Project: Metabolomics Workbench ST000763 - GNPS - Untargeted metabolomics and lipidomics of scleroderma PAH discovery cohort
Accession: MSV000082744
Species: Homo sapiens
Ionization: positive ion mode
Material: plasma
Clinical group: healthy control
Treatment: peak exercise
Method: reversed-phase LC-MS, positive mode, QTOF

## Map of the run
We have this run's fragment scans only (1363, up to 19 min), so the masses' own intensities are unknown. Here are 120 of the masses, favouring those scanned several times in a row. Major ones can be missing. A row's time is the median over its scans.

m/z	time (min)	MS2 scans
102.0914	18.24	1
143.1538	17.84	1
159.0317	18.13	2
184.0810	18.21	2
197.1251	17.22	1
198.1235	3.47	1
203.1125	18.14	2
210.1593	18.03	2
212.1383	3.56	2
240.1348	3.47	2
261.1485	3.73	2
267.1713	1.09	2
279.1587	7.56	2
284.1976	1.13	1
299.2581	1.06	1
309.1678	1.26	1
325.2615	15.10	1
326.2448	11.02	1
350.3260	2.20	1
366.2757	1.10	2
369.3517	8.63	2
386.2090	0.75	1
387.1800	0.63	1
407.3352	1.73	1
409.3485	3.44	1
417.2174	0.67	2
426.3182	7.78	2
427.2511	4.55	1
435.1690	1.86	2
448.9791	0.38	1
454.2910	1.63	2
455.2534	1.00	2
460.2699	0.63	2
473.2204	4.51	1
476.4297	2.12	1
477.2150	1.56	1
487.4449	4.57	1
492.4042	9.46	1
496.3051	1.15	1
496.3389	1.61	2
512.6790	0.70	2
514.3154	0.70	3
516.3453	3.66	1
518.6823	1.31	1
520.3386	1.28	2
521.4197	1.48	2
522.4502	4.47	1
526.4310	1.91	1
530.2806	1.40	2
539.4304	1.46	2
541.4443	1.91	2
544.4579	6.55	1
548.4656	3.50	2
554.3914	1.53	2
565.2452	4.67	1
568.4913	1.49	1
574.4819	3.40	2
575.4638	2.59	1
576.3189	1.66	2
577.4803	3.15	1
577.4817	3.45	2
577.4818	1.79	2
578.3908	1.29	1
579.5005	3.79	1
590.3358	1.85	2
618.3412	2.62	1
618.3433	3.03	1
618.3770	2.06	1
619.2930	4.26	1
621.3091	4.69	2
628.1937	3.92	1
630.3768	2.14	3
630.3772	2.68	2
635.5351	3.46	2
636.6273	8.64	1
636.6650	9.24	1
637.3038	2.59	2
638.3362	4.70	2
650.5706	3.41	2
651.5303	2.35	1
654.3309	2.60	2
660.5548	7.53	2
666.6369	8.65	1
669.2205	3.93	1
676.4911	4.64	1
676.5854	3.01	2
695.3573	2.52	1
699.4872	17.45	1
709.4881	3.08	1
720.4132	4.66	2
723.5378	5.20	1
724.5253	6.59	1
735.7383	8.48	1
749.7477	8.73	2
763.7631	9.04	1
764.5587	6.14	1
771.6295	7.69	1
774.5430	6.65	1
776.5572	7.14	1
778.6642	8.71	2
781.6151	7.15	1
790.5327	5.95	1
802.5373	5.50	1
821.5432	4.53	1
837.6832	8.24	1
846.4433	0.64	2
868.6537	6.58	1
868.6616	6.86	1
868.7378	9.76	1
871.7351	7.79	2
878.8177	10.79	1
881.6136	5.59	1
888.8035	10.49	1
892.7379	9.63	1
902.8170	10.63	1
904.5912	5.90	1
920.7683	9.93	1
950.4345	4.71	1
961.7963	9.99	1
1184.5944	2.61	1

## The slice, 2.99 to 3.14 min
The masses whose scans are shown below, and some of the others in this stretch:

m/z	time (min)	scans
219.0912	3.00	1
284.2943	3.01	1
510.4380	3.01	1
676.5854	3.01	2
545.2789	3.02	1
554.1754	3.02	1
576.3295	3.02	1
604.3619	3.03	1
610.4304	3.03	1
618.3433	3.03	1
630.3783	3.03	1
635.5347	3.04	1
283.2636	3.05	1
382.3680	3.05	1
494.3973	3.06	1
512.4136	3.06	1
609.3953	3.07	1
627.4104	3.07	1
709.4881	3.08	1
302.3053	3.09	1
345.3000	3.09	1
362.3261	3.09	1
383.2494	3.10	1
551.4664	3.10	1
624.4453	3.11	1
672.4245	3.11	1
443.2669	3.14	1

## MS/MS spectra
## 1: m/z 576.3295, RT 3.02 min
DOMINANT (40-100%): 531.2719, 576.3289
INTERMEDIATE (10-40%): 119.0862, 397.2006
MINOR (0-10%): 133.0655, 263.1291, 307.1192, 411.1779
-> Precursor loses C2H7N to 531.2719. Low-mass fragments fit 119.0862 C9H11+. Formula candidates: C28H51NO9P+, score 0.33. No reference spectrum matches.

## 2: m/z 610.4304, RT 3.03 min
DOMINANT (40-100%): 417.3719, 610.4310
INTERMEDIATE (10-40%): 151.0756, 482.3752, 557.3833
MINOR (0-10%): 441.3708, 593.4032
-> Ion C34H60NO8+, likely [M+NH4]+ of C34H56O8; structure open. Confidence 1.00. Likely class: Prenol lipids.
Peak formulas, by exact mass: 610.4310 precursor; 593.4032 C34H57O8+ loss of NH3; 557.3833 C34H53O6+ loss of 2 H2O + NH3; 482.3752 C32H50O3+•; 441.3708 C30H49O2+ loss of C4H11NO6; 417.3719 C28H49O2+ loss of C6H11NO6; 151.0756 C9H11O2+
Structure candidates for C34H56O8 [M+NH4]+, most likely first: Cc1c(OC2OC(C(=O)O)C(O)C(O)C2O)cc2c(c1C)OC(C)(CCCC(C)CCCC(C)CCCC(C)C)CC2 (in silico) 19%; other 81%

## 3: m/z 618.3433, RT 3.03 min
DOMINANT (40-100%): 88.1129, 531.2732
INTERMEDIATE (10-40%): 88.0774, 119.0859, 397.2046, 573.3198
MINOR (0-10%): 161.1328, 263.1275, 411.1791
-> Precursor loses CH3NO to 573.3198. Low-mass fragments fit 161.1328 C12H17+, 119.0859 C9H11+, 88.1129 C5H14N+. Formula: undetermined. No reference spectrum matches.

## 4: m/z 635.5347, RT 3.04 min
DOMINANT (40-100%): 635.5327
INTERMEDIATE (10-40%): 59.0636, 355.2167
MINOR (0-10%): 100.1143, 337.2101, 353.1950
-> Ion formula probably C38H71N2O5+. This ion alone may not settle the call.

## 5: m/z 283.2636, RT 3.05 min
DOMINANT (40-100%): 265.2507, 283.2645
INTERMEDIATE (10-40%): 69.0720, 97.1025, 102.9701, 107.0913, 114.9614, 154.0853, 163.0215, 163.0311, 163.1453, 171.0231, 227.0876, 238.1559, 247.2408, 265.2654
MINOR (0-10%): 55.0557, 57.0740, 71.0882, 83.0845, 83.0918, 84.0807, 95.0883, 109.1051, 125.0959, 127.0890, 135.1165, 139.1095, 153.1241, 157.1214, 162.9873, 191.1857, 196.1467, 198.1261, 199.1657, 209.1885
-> Low-mass fragments fit 97.1025 C7H13+, 83.0845 C6H11+. Formula: undetermined. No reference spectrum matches.

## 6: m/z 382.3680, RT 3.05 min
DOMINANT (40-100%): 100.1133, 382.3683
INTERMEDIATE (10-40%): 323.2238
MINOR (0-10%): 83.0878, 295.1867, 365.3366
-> Ion formula probably C24H48NO2+. This scan alone may not settle the call. Confidence 0.73.
Peak formulas, by exact mass: 382.3683 precursor; 100.1133 C6H14N+

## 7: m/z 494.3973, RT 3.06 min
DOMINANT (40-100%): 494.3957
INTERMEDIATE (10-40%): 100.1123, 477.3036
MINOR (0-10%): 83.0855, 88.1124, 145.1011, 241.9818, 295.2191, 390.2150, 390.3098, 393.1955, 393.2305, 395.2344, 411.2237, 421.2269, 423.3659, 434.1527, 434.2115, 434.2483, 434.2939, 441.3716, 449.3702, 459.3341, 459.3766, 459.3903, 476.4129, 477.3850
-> Low-mass fragments fit 100.1123 C6H14N+, 88.1124 C5H14N+, 83.0855 C6H11+. Formula: undetermined. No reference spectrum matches.

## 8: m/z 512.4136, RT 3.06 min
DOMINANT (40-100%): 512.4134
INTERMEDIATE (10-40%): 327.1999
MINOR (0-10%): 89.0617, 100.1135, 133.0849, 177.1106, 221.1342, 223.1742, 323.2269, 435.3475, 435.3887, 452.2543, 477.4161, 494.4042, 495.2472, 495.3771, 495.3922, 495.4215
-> [M+NH4]+ of C26H54O8; a weak lead is Dodecylheptaglycol, CCCCCCCCCCCCOCCOCCOCCOCCOCCOCCOCCO or something close to it. Confidence 0.50.
Peak formulas, by exact mass: 512.4134 precursor; 495.3922 C26H55O8+ loss of NH3; 494.4042 C26H56NO7+ loss of H2O; 327.1999 C14H31O8+ loss of C12H27N; 133.0849 C6H13O3+
Structure candidates for C26H54O8 [M+NH4]+, most likely first: Dodecylheptaglycol, CCCCCCCCCCCCOCCOCCOCCOCCOCCOCCOCCO 40%; other 60%

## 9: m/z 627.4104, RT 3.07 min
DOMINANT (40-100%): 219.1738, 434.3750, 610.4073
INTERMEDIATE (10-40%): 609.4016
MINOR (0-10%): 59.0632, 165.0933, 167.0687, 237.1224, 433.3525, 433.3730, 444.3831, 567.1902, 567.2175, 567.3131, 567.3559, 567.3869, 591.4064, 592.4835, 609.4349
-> Precursor loses H2O to 609.4016. Formula candidates: C35H55N4O6+, score 0.10. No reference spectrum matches.

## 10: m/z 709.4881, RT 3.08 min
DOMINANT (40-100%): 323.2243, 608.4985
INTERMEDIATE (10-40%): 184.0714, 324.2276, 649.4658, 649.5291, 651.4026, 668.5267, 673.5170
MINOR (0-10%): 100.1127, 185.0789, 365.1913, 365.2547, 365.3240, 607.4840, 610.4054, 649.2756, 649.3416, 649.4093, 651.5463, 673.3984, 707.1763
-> Precursor loses C2H4O2 to 649.4658. Low-mass fragments fit 100.1127 C6H14N+. Formula: undetermined. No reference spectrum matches.

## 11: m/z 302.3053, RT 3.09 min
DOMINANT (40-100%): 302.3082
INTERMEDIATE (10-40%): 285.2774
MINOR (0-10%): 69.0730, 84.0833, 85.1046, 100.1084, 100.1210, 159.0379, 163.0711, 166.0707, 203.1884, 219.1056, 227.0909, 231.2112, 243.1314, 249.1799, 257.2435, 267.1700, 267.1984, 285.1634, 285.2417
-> The ion is C18H40NO2+.

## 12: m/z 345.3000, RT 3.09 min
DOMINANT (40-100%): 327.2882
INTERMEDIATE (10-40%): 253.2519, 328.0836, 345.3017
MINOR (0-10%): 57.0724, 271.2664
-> Tentatively the lipid MG 17:0 (C20H40O4, [M+H]+). Confidence 0.62.
Peak formulas, by exact mass: 345.3017 precursor; 327.2882 C20H39O3+ loss of H2O; 253.2519 C17H33O+ loss of C3H8O3

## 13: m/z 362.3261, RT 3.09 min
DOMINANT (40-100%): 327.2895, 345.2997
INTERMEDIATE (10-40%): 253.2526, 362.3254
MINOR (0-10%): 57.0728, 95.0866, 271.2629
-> Appears at about the same time as scan 12, and the two masses fit one molecule, C20H40O4, as [M+H]+ there and [M+NH4]+ here. Probably MG 17:0, C20H40O4, as [M+NH4]+. Confidence 0.83.
Peak formulas, by exact mass: 362.3254 precursor; 345.2997 C20H41O4+ loss of NH3; 327.2895 C20H39O3+ loss of H2O + NH3; 271.2629 C17H35O2+ loss of C3H9NO2; 253.2526 C17H33O+; 95.0866 C7H11+

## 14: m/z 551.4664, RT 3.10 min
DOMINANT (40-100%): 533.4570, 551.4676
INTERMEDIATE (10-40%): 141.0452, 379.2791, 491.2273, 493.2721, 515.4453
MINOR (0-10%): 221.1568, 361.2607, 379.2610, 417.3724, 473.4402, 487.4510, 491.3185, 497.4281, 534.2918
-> Precursor loses H2O to 533.4570, 2 H2O to 515.4453. Formula: undetermined. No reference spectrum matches.

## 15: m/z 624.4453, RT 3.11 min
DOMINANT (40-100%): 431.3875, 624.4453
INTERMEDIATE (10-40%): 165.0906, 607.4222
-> Ion C35H62NO8+, likely [M+NH4]+ of C35H58O8; structure open. Confidence 1.00. Likely class: Prenol lipids.
Peak formulas, by exact mass: 624.4453 precursor; 607.4222 C35H59O8+ loss of NH3; 431.3875 C29H51O2+ loss of C6H11NO6; 165.0906 C10H13O2+
Structure candidates for C35H58O8 [M+NH4]+, most likely first: Cc1c(C)c2c(c(C)c1OC1OC(C(=O)O)C(O)C(O)C1O)CCC(C)(CCCC(C)CCCC(C)CCCC(C)C)O2 (in silico) 23%; other 77%

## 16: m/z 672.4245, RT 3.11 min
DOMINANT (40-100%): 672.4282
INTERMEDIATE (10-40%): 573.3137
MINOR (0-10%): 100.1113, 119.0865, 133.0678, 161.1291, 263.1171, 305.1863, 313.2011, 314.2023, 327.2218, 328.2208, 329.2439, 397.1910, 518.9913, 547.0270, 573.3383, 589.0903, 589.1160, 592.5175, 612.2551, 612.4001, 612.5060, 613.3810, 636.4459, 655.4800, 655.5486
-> Precursor loses HCl to 636.4459. Low-mass fragments fit 119.0865 C9H11+, 100.1113 C6H14N+. Formula: undetermined. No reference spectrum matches.

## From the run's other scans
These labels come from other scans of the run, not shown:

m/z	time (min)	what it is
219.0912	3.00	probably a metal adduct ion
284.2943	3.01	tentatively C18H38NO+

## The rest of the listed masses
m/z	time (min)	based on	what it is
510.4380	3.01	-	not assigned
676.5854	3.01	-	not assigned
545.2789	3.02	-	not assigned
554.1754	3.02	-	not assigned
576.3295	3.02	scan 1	not assigned
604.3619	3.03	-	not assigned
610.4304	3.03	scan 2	probably C34H56O8 [M+NH4]+
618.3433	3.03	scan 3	not assigned
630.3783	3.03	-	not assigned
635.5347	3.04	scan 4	tentatively C38H71N2O5+
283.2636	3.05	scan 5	not assigned
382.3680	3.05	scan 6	tentatively C24H48NO2+
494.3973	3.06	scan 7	not assigned
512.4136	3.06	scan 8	tentatively Dodecylheptaglycol or an isomer, C26H54O8 [M+NH4]+, usually a lab contaminant
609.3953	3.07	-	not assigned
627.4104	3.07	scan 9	not assigned
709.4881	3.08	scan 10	not assigned
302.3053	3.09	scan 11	probably C18H40NO2+
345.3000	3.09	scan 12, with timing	probably [M+H]+ of the molecule that gives 362.3261 (likely MG 17:0)
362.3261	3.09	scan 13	likely MG 17:0, C20H40O4 [M+NH4]+
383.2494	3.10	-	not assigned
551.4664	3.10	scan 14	not assigned
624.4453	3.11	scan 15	probably C35H58O8 [M+NH4]+
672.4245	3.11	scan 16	not assigned
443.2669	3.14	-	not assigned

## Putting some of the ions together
- At 3.09 min, 2 masses probably come from one molecule, likely MG 17:0 (C20H40O4): 362.3261 [M+NH4]+ and 345.3000 [M+H]+.